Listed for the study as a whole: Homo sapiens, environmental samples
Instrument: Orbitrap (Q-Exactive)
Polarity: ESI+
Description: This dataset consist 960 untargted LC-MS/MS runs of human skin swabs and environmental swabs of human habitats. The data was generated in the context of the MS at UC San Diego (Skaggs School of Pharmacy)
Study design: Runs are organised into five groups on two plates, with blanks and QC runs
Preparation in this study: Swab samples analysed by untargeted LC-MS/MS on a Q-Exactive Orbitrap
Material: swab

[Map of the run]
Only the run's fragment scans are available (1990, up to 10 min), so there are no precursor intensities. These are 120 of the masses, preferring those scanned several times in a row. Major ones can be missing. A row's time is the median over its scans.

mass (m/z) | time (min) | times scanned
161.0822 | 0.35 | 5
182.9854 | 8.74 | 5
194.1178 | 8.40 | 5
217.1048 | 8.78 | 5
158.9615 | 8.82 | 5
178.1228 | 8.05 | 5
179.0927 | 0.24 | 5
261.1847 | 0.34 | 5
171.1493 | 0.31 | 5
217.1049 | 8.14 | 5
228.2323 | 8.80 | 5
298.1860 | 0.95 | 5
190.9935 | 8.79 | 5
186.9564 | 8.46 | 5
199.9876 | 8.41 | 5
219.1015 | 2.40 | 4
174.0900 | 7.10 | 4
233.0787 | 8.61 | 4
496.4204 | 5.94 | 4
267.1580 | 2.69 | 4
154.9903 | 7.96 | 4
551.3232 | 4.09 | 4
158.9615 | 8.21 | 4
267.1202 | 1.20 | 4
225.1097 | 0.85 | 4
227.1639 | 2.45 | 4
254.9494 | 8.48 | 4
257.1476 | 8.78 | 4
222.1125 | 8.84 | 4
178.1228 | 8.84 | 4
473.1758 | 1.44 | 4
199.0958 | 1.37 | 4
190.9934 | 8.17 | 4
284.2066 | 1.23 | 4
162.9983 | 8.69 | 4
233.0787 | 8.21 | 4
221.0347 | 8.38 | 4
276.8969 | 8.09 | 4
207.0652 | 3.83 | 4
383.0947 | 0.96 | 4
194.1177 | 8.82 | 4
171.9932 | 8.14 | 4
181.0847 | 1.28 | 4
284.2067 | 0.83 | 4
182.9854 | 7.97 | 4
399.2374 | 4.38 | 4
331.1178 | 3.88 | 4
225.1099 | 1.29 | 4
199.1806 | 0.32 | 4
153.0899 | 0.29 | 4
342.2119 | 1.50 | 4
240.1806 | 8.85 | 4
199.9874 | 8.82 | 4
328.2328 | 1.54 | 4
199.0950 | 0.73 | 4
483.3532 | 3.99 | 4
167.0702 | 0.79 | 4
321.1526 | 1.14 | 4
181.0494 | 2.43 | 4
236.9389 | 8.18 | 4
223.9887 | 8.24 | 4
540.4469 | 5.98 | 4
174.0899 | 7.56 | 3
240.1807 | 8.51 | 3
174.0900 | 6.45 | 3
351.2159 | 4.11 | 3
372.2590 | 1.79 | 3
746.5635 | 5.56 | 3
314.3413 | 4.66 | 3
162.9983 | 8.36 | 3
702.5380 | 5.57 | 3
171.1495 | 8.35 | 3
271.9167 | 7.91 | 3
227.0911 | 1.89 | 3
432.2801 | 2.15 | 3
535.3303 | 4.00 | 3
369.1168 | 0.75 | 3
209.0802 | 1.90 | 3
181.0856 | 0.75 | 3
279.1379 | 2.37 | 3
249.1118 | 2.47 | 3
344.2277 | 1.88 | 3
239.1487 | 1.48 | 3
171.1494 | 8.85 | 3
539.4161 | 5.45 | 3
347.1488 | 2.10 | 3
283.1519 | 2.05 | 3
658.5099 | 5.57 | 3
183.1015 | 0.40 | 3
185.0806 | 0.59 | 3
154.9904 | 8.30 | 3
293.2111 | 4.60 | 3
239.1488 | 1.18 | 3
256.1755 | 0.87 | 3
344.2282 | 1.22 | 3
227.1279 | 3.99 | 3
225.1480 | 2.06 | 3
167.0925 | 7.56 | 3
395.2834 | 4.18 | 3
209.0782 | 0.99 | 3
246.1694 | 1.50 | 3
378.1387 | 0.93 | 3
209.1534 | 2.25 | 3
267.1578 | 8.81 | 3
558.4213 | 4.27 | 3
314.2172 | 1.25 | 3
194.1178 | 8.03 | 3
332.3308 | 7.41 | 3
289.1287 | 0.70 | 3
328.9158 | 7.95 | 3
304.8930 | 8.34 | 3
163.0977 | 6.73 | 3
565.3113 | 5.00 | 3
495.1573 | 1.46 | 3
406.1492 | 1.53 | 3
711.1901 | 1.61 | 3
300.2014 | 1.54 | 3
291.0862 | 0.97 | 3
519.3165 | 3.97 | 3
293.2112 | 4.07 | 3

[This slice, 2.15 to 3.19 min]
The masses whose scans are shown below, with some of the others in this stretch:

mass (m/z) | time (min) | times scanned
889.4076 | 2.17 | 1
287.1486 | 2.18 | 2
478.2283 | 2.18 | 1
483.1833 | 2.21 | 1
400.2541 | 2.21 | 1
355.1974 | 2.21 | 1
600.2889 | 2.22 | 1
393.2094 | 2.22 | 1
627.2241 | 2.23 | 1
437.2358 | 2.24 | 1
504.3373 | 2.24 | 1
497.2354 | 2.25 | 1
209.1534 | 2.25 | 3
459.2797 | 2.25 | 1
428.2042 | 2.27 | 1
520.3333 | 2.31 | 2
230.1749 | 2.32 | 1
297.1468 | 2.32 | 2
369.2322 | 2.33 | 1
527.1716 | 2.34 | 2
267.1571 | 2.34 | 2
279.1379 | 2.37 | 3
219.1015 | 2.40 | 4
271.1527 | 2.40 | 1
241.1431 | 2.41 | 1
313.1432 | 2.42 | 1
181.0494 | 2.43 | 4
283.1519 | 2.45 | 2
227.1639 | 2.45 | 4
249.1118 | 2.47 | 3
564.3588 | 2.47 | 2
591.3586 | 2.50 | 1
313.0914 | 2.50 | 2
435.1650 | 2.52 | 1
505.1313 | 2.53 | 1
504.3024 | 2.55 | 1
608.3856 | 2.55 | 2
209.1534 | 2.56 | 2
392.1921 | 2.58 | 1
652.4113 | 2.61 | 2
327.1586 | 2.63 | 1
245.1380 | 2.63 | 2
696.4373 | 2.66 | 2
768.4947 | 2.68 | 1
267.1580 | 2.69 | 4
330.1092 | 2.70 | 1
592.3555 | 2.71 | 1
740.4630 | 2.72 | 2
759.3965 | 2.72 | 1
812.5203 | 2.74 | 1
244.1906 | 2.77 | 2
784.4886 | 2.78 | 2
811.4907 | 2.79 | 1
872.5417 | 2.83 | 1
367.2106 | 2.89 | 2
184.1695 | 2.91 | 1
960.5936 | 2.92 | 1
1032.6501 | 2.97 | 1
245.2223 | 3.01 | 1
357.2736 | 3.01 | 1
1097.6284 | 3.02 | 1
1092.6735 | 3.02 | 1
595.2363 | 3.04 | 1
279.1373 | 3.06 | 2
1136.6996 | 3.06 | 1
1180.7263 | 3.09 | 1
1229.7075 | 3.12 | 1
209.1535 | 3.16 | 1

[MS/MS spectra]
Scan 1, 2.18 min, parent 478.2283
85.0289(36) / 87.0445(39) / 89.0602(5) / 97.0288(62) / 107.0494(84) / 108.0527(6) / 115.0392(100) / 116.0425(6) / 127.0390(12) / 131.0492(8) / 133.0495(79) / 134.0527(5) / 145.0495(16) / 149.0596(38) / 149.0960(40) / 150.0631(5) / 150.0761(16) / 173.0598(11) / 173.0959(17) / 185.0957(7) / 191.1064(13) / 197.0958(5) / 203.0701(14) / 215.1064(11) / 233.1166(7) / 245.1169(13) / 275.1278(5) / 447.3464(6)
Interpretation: [M+NH4]+ of C21H32O11; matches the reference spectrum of CC(CCc1ccc(O)cc1)OC1OC(COC2OCC(O)(CO)C2O)C(O)C(O)C1O. Stereochemistry is not determined. (Lipids and lipid-like molecules / Fatty Acyls).
Peak assignments: 85.0289 = C4H5O2+; 87.0445 = C4H7O2+; 97.0288 = C5H5O2+; 107.0494 = C7H7O+; 115.0392 = C5H7O3+; 127.0390 = C6H7O3+; 131.0492 = C9H7O+; 133.0495 = C5H9O4+; 145.0495 = C6H9O4+; 149.0596 = C9H9O2+; 149.0960 = C10H13O+; 150.0761 = C5H12NO4+; 173.0598 = C11H9O2+; 173.0959 = C12H13O+; 185.0957 = C13H13O+; 191.1064 = C12H15O2+; 197.0958 = C14H13O+; 203.0701 = C12H11O3+; 215.1064 = C14H15O2+; 233.1166 = C14H17O3+; 245.1169 = C15H17O3+

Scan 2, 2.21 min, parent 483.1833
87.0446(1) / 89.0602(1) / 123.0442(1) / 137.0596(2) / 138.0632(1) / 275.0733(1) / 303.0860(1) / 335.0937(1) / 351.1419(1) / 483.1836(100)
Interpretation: Comes out with scan 1, and the two masses fit one molecule, C21H32O11, as [M+NH4]+ there and [M+Na]+ here. The ion is then C21H32NaO11+.
Peak assignments: 87.0446 = C4H7O2+; 89.0602 = C4H9O2+; 123.0442 = C7H7O2+; 137.0596 = C8H9O2+; 275.0733 = C9H16NaO8+; 335.0937 = C11H20NaO10+; 351.1419 = C16H24NaO7+; 483.1836 = C21H32NaO11+ (precursor)

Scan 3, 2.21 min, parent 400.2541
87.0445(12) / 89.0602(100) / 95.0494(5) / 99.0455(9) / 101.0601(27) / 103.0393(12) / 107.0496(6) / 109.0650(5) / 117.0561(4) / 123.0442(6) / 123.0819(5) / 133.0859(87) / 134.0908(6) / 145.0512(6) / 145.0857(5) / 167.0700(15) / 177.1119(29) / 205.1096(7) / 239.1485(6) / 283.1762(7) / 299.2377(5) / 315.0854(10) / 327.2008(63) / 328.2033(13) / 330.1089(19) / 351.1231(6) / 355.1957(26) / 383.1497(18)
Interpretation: Likely formula C17H34O9 ([M+NH4]+, ion C17H38NO9+). (p = 0.80).
Peak assignments: 87.0445 = C4H7O2+; 89.0602 = C4H9O2+; 95.0494 = C6H7O+; 101.0601 = C5H9O2+; 103.0393 = C4H7O3+; 107.0496 = C7H7O+; 109.0650 = C7H9O+; 123.0442 = C7H7O2+; 145.0857 = C7H13O3+; 167.0700 = C9H11O3+; 239.1485 = C10H23O6+; 283.1762 = C12H27O7+; 327.2008 = C14H31O8+; 355.1957 = C15H31O9+
Ranked candidates for C17H34O9 [M+NH4]+: CCOC(=O)CCOCCOCCOCCOCCOCCOCCO (24%); OCCOCCOCCOCCOCCOCCOCCOCC1CO1 (11%); something else (65%)

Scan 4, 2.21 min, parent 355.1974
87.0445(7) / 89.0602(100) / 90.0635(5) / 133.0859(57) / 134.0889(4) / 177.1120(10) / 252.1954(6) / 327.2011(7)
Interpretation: Likely formula C15H30O9 ([M+H]+, ion C15H31O9+). A better scan would help confirm this. (p = 0.71).
Peak assignments: 87.0445 = C4H7O2+; 89.0602 = C4H9O2+; 327.2011 = C14H31O8+

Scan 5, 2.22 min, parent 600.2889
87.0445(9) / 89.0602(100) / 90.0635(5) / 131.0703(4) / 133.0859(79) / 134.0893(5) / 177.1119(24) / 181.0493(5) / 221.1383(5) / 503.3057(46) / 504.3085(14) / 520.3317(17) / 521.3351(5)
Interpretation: Tentatively O=S(=O)(O)OCCOCCOCCOCCOCCOCCOCCOCCOCCOCCOCCO (C22H46O15S, [M+NH4]+). (p = 0.66).
Peak assignments: 87.0445 = C4H7O2+; 89.0602 = C4H9O2+; 131.0703 = C6H11O3+; 181.0493 = C9H9O4+; 221.1383 = C10H21O5+; 503.3057 = C22H47O12+
Ranked candidates for C22H46O15S [M+NH4]+: O=S(=O)(O)OCCOCCOCCOCCOCCOCCOCCOCCOCCOCCOCCO (66%); something else (34%)

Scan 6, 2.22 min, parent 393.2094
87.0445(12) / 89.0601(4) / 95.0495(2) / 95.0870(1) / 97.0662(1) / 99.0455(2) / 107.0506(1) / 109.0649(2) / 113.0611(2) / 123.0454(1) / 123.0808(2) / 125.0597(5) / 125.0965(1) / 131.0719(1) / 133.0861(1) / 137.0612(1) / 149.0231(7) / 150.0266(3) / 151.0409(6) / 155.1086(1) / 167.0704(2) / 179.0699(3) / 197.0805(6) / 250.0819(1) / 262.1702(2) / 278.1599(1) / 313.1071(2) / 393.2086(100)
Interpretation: [M+Na]+ of C16H34O9, probably Octaethylene glycol, OCCOCCOCCOCCOCCOCCOCCOCCO. This ion alone may not settle the call. (p = 0.71).
Peak assignments: 87.0445 = C4H7O2+; 89.0601 = C4H9O2+; 95.0495 = C6H7O+; 109.0649 = C7H9O+; 123.0808 = C8H11O+; 125.0597 = C7H9O2+; 125.0965 = C8H13O+; 149.0231 = C8H5O3+; 167.0704 = C9H11O3+; 179.0699 = C10H11O3+; 197.0805 = C10H13O4+; 393.2086 = C16H34NaO9+ (precursor)

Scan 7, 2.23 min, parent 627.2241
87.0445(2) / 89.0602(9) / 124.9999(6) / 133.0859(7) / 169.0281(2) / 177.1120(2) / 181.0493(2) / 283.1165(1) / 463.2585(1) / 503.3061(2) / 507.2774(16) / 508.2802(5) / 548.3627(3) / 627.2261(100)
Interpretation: Comes out with scan 5, and together they fit one molecule, C22H46O15S, as [M+NH4]+ there and [M+2Na-H]+ here. Going by this scan only: By mass alone: 89.0602 C4H9O2+, 87.0445 C4H7O2+. Possible markers: 89.0602 (polyethylene glycol unit).

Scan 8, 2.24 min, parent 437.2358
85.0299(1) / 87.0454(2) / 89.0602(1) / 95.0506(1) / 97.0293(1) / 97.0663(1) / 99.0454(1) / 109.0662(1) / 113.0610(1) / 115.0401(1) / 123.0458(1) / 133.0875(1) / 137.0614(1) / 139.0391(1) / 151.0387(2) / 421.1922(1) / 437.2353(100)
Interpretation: Ion formula C18H38NaO10+; adduct and structure open. This ion alone may not settle the call.

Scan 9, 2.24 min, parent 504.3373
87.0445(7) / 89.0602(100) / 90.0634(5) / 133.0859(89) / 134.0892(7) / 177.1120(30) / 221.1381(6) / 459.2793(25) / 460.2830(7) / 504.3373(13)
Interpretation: Tentatively CCOCCOCCOCCOCCOCCOCCOCCOCCOCCOCCO (C22H46O11, [M+NH4]+). (p = 0.64). Likely class: Organooxygen compounds.
Peak assignments: 87.0445 = C4H7O2+; 89.0602 = C4H9O2+; 221.1381 = C10H21O5+; 459.2793 = C20H43O11+; 504.3373 = C22H50NO11+ (precursor)
Ranked candidates for C22H46O11 [M+NH4]+: CCOCCOCCOCCOCCOCCOCCOCCOCCOCCOCCO (64%); OCCOCCOCCOCCOCCCCOCCOCCOCCOCCOCCO (3%); something else (33%)

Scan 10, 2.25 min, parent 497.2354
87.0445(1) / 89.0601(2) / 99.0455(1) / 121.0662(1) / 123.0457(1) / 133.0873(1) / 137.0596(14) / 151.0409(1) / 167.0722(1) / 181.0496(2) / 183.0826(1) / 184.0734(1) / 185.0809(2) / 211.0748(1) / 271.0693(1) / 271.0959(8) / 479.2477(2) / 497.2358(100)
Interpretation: Best ion formula, uncertain: C20H42KO11+. This ion alone may not settle the call. (p = 0.57).
Peak assignments: 87.0445 = C4H7O2+; 89.0601 = C4H9O2+; 137.0596 = C8H9O2+; 181.0496 = C9H9O4+; 185.0809 = C9H13O4+; 211.0748 = C14H11O2+; 497.2358 = C20H42KO11+ (precursor)

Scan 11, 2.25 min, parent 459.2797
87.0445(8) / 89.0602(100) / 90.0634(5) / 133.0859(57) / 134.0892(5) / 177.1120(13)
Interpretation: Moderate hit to decaethylene glycol, OCCOCCOCCOCCOCCOCCOCCOCCOCCOCCO; C20H42O11 as [M+H]+. The formula is firmer than the structure. (Organic oxygen compounds > Organooxygen compounds).
Peak assignments: 87.0445 = C4H7O2+; 89.0602 = C4H9O2+

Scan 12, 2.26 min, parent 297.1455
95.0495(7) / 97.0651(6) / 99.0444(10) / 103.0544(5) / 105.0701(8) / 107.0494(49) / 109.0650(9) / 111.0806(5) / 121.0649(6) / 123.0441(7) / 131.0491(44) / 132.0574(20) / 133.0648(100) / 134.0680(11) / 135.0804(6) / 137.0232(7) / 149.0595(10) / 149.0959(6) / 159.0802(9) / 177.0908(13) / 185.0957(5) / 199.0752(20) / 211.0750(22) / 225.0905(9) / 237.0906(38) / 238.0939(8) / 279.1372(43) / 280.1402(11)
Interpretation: By mass alone: 135.0804 C9H11O+, 123.0441 C7H7O2+, 121.0649 C8H9O+, 111.0806 C7H11O+, 109.0650 C7H9O+, 107.0494 C7H7O+, 105.0701 C8H9+, 103.0544 C8H7+, 99.0444 C5H7O2+, 97.0651 C6H9O+, 95.0495 C6H7O+. Candidate ion formulas, none certain: C14H21N2O5+, score 0.13.

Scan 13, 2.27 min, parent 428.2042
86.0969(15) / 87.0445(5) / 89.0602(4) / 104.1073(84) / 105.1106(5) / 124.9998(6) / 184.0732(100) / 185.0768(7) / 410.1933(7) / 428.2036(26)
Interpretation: Probably LPC 9:1;O2, C17H34NO9P, as [M+H]+. (p = 0.77).
Peak assignments: 86.0969 = C5H12N+; 87.0445 = C4H7O2+; 89.0602 = C4H9O2+; 104.1073 = C5H14NO+; 124.9998 = C2H6O4P+; 184.0732 = C5H15NO4P+; 410.1933 = C17H33NO8P+; 428.2036 = C17H35NO9P+ (precursor)

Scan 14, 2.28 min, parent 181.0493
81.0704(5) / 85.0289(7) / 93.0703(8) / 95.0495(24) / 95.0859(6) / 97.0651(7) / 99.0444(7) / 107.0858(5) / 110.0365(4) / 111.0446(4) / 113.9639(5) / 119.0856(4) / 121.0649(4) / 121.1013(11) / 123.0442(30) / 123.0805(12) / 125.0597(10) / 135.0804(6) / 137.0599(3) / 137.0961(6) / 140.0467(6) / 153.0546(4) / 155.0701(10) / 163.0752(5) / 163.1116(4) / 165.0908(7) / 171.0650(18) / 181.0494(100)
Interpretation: [M+H-H2O]+ of C9H10O5; probably Syringic acid, COc1cc(C(=O)O)cc(OC)c1O or a near isomer. (p = 0.80).
Peak assignments: 81.0704 = C6H9+; 85.0289 = C4H5O2+; 93.0703 = C7H9+; 95.0495 = C6H7O+; 97.0651 = C6H9O+; 99.0444 = C5H7O2+; 110.0365 = C6H6O2+•; 111.0446 = C6H7O2+; 123.0442 = C7H7O2+; 125.0597 = C7H9O2+; 137.0599 = C8H9O2+; 140.0467 = C7H8O3+•; 153.0546 = C8H9O3+; 181.0494 = C9H9O4+ (precursor)
Ranked candidates for C9H10O5 [M+H-H2O]+: Syringic acid, COc1cc(C(=O)O)cc(OC)c1O (37%); 3-Hydroxy-4,5-dimethoxybenzoic acid, COc1cc(C(=O)O)cc(O)c1OC (4%); something else (59%)

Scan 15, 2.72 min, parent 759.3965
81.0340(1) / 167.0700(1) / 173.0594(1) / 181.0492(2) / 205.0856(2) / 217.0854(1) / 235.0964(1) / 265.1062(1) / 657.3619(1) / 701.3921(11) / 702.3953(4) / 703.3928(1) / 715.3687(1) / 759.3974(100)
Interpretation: By mass alone: 81.0340 C5H5O+. Candidate ion formulas, none certain: C41H59O13+, score 0.34.

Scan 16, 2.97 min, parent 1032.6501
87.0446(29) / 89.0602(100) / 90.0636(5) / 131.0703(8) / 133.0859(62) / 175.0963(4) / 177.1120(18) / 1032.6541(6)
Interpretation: By mass alone: 131.0703 C6H11O3+, 89.0602 C4H9O2+, 87.0446 C4H7O2+. Possible markers: 89.0602 (polyethylene glycol unit).

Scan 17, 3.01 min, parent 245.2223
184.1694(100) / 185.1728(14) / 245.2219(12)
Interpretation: Tentatively N,N-dimethyl-3-(octanoylamino)propan-1-amine oxide, CCCCCCCC(=O)NCCC[N+](C)(C)[O-] (C13H28N2O2, [M+H]+). (p = 0.51).
Peak assignments: 184.1694 = C11H22NO+; 245.2219 = C13H29N2O2+ (precursor)
Ranked candidates for C13H28N2O2 [M+H]+: N,N-dimethyl-3-(octanoylamino)propan-1-amine oxide, CCCCCCCC(=O)NCCC[N+](C)(C)[O-] (51%); something else (49%)

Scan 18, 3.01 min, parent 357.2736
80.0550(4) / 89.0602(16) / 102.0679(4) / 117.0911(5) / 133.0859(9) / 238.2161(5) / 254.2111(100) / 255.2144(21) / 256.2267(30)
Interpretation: By mass alone: 117.0911 C6H13O2+, 89.0602 C4H9O2+. Possible markers: 89.0602 (polyethylene glycol unit). Candidate ion formulas, none certain: C19H37N2O4+, score 0.25.

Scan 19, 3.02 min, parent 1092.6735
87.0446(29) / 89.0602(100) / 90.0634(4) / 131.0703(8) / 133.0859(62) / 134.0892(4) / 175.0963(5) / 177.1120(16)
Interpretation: [M+NH4]+ of C48H98O25, probably OCCOCCOCCOCCOCCOCCOCCOCCOCCOCCOCCOCCOCCOCCOCCOCCOCCOCCOCCOCCOCCOCCOCCOCCO. (p = 0.71).
Peak assignments: 87.0446 = C4H7O2+; 89.0602 = C4H9O2+; 131.0703 = C6H11O3+; 175.0963 = C8H15O4+
Ranked candidates for C48H98O25 [M+NH4]+: OCCOCCOCCOCCOCCOCCOCCOCCOCCOCCOCCOCCOCCOCCOCCOCCOCCOCCOCCOCCOCCOCCOCCOCCO (71%); something else (29%)

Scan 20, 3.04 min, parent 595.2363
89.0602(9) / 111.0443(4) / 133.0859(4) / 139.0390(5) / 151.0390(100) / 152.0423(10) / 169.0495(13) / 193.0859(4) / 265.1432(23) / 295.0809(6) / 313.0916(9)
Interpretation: Best ion formula, uncertain: C29H39O13+. (p = 0.81).
Peak assignments: 89.0602 = C4H9O2+; 111.0443 = C6H7O2+; 139.0390 = C7H7O3+; 151.0390 = C8H7O3+; 169.0495 = C8H9O4+; 193.0859 = C11H13O3+; 265.1432 = C15H21O4+; 295.0809 = C14H15O7+; 313.0916 = C14H17O8+

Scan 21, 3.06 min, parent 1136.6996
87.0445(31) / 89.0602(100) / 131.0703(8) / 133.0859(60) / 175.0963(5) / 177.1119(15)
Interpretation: Tentatively OCCOCCOCCOCCOCCOCCOCCOCCOCCOCCOCCOCCOCCOCCOCCOCCOCCOCCOCCOCCOCCOCCOCCOCCOCCO (C50H102O26, [M+NH4]+). (p = 0.67).
Peak assignments: 87.0445 = C4H7O2+; 89.0602 = C4H9O2+; 131.0703 = C6H11O3+; 175.0963 = C8H15O4+
Ranked candidates for C50H102O26 [M+NH4]+: OCCOCCOCCOCCOCCOCCOCCOCCOCCOCCOCCOCCOCCOCCOCCOCCOCCOCCOCCOCCOCCOCCOCCOCCOCCO (67%); something else (33%)

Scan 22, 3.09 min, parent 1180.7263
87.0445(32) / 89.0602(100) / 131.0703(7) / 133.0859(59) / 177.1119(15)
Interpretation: Tentatively OCCOCCOCCOCCOCCOCCOCCOCCOCCOCCOCCOCCOCCOCCOCCOCCOCCOCCOCCOCCOCCOCCOCCOCCOCCOCCO (C52H106O27, [M+NH4]+). (p = 0.56).
Peak assignments: 87.0445 = C4H7O2+; 89.0602 = C4H9O2+; 131.0703 = C6H11O3+
Ranked candidates for C52H106O27 [M+NH4]+: OCCOCCOCCOCCOCCOCCOCCOCCOCCOCCOCCOCCOCCOCCOCCOCCOCCOCCOCCOCCOCCOCCOCCOCCOCCOCCO (56%); something else (44%)

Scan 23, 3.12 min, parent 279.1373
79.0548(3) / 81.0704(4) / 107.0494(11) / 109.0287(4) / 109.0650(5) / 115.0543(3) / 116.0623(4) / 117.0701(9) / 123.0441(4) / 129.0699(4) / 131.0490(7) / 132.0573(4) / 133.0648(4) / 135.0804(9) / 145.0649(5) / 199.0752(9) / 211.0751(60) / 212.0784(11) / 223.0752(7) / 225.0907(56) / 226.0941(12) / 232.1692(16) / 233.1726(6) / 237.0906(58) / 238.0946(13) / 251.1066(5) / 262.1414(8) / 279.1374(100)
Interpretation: [M+H]+ of C19H18O2; a weak lead is Oc1ccc2cc1Oc1ccc(cc1)CCC=CC=CC2 or something close to it. (p = 0.51).
Peak assignments: 79.0548 = C6H7+; 81.0704 = C6H9+; 107.0494 = C7H7O+; 109.0287 = C6H5O2+; 109.0650 = C7H9O+; 115.0543 = C9H7+; 117.0701 = C9H9+; 123.0441 = C7H7O2+; 129.0699 = C10H9+; 131.0490 = C9H7O+; 133.0648 = C9H9O+; 135.0804 = C9H11O+; 145.0649 = C10H9O+; 199.0752 = C13H11O2+; 211.0751 = C14H11O2+; 223.0752 = C15H11O2+; 225.0907 = C15H13O2+; 237.0906 = C16H13O2+; 251.1066 = C17H15O2+; 279.1374 = C19H19O2+ (precursor)
Ranked candidates for C19H18O2 [M+H]+: Oc1ccc2cc1Oc1ccc(cc1)CCC=CC=CC2 (41%); Oc1ccc2cc1-c1cc(ccc1O)CCC=CC=CC2 (3%); something else (56%)

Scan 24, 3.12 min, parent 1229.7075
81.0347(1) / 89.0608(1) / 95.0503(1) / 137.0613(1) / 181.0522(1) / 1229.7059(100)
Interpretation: Ion formula C56H109O28+; adduct and structure open. This ion alone may not settle the call.

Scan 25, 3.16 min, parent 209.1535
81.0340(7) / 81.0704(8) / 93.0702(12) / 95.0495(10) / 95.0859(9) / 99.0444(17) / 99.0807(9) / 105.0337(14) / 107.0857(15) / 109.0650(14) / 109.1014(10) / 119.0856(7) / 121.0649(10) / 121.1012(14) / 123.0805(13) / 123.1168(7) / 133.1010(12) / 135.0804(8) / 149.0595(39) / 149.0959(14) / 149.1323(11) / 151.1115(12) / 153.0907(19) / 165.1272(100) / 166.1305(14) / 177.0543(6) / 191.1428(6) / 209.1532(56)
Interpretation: Likely formula C13H20O2 ([M+H]+, ion C13H21O2+). (p = 0.78).
Peak assignments: 81.0340 = C5H5O+; 81.0704 = C6H9+; 93.0702 = C7H9+; 95.0495 = C6H7O+; 95.0859 = C7H11+; 99.0444 = C5H7O2+; 99.0807 = C6H11O+; 105.0337 = C7H5O+; 107.0857 = C8H11+; 109.0650 = C7H9O+; 109.1014 = C8H13+; 119.0856 = C9H11+; 121.0649 = C8H9O+; 121.1012 = C9H13+; 123.0805 = C8H11O+; 123.1168 = C9H15+; 135.0804 = C9H11O+; 149.0959 = C10H13O+; 149.1323 = C11H17+; 151.1115 = C10H15O+; 153.0907 = C9H13O2+; 165.1272 = C11H17O+; 191.1428 = C13H19O+; 209.1532 = C13H21O2+ (precursor)

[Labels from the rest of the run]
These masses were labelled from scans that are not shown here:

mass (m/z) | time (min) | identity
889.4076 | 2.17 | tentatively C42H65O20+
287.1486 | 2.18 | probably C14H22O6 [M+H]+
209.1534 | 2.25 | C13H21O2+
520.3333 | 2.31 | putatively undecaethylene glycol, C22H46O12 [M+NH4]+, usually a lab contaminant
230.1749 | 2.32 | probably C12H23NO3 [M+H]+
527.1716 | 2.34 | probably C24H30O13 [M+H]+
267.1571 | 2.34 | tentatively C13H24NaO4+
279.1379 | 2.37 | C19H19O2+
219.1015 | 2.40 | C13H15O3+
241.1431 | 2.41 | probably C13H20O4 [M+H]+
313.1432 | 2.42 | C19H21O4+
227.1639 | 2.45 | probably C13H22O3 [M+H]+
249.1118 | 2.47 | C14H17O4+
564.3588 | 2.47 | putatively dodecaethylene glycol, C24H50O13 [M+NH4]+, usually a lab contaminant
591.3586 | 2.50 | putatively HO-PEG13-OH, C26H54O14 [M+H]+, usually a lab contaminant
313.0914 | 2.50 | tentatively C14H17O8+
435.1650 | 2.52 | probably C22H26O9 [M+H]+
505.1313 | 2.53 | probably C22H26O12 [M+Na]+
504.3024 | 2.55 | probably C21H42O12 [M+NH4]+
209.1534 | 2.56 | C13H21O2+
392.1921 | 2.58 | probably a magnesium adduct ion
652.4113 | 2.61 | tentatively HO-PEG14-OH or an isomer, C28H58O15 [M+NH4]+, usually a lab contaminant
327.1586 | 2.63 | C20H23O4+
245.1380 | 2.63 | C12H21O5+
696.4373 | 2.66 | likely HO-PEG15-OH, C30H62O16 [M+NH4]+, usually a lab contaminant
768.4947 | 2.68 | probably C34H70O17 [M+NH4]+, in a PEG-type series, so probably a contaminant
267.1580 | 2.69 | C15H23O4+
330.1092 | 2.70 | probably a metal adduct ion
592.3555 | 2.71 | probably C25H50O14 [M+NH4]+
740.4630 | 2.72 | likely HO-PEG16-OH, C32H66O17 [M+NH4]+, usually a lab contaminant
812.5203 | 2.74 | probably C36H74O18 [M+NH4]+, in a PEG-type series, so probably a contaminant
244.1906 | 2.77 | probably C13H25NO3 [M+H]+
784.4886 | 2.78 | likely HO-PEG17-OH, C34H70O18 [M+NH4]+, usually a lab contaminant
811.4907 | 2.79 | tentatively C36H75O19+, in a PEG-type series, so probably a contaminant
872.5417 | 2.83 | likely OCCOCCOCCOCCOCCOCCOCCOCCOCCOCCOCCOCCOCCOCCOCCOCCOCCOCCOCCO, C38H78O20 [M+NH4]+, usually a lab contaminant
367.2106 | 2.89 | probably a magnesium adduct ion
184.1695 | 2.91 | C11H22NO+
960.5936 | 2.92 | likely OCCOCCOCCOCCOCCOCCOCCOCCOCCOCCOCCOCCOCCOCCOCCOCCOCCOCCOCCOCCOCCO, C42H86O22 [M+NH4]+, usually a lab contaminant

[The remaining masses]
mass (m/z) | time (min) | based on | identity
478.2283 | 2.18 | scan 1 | putatively CC(CCc1ccc(O)cc1)OC1OC(COC2OCC(O)(CO)C2O)C(O)C(O)C1O or an isomer, C21H32O11 [M+NH4]+
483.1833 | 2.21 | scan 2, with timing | probably [M+Na]+ of the molecule that gives 478.2283 (C21H32O11)
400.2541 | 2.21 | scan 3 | probably C17H34O9 [M+NH4]+
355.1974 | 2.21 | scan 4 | probably C15H30O9 [M+H]+
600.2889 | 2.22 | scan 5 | tentatively O=S(=O)(O)OCCOCCOCCOCCOCCOCCOCCOCCOCCOCCOCCO, C22H46O15S [M+NH4]+, usually a lab contaminant
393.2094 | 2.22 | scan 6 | likely Octaethylene glycol, C16H34O9 [M+Na]+, usually a lab contaminant
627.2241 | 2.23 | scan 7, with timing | probably [M+2Na-H]+ of the molecule that gives 600.2889 (tentatively O=S(=O)(O)OCCOCCOCCOCCOCCOCCOCCOCCOCCOCCOCCO), usually a lab contaminant
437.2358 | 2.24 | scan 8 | probably C18H38NaO10+
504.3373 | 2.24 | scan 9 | tentatively CCOCCOCCOCCOCCOCCOCCOCCOCCOCCOCCO, C22H46O11 [M+NH4]+, usually a lab contaminant
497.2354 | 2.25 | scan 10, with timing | probably [M+K]+ of the molecule that gives 459.2797 (tentatively decaethylene glycol or an isomer), usually a lab contaminant
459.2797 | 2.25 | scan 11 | tentatively decaethylene glycol or an isomer, C20H42O11 [M+H]+, usually a lab contaminant
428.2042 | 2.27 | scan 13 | likely LPC 9:1;O2, C17H34NO9P [M+H]+
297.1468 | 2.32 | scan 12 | unassigned
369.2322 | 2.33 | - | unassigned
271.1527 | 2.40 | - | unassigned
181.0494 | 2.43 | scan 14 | likely Syringic acid or an isomer, C9H10O5 [M+H-H2O]+
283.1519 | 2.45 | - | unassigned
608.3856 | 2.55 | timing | probably [M+NH4]+ of the molecule that gives 591.3586 (putatively HO-PEG13-OH), usually a lab contaminant
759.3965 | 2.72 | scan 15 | unassigned
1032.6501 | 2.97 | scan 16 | unassigned
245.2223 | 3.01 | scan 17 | tentatively N,N-dimethyl-3-(octanoylamino)propan-1-amine oxide, C13H28N2O2 [M+H]+, usually a lab contaminant
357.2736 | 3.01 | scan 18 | unassigned
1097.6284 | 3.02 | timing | probably [M+Na]+ of the molecule that gives 1092.6735 (C48H98O25), usually a lab contaminant
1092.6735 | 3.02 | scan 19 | likely OCCOCCOCCOCCOCCOCCOCCOCCOCCOCCOCCOCCOCCOCCOCCOCCOCCOCCOCCOCCOCCOCCOCCOCCO, C48H98O25 [M+NH4]+, usually a lab contaminant
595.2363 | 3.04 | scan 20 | tentatively C29H39O13+
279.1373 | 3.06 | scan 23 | tentatively Oc1ccc2cc1Oc1ccc(cc1)CCC=CC=CC2 or an isomer, C19H18O2 [M+H]+
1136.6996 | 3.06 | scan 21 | tentatively OCCOCCOCCOCCOCCOCCOCCOCCOCCOCCOCCOCCOCCOCCOCCOCCOCCOCCOCCOCCOCCOCCOCCOCCOCCO, C50H102O26 [M+NH4]+, usually a lab contaminant
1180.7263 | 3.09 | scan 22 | tentatively OCCOCCOCCOCCOCCOCCOCCOCCOCCOCCOCCOCCOCCOCCOCCOCCOCCOCCOCCOCCOCCOCCOCCOCCOCCOCCO, C52H106O27 [M+NH4]+, usually a lab contaminant
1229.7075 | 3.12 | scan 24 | probably C56H109O28+, in a PEG-type series, so probably a contaminant
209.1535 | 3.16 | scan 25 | probably C13H20O2 [M+H]+

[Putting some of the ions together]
- At 2.18 min, 2 masses probably come from one molecule, putatively CC(CCc1ccc(O)cc1)OC1OC(COC2OCC(O)(CO)C2O)C(O)C(O)C1O or an isomer (C21H32O11): 478.2283 [M+NH4]+ and 483.1833 [M+Na]+.
- At 2.22 min, 2 masses probably come from one molecule, tentatively O=S(=O)(O)OCCOCCOCCOCCOCCOCCOCCOCCOCCOCCOCCO (C22H46O15S), usually a lab contaminant: 600.2889 [M+NH4]+ and 627.2241 [M+2Na-H]+.
- At 2.25 min, 2 masses probably come from one molecule, tentatively decaethylene glycol or an isomer (C20H42O11), usually a lab contaminant: 459.2797 [M+H]+ and 497.2354 [M+K]+.
- At 2.50 min, 2 masses probably come from one molecule, putatively HO-PEG13-OH (C26H54O14), usually a lab contaminant: 591.3586 [M+H]+ and 608.3856 [M+NH4]+.
- At 3.02 min, 2 masses probably come from one molecule, likely OCCOCCOCCOCCOCCOCCOCCOCCOCCOCCOCCOCCOCCOCCOCCOCCOCCOCCOCCOCCOCCOCCOCCOCCO (C48H98O25), usually a lab contaminant: 1092.6735 [M+NH4]+ and 1097.6284 [M+Na]+.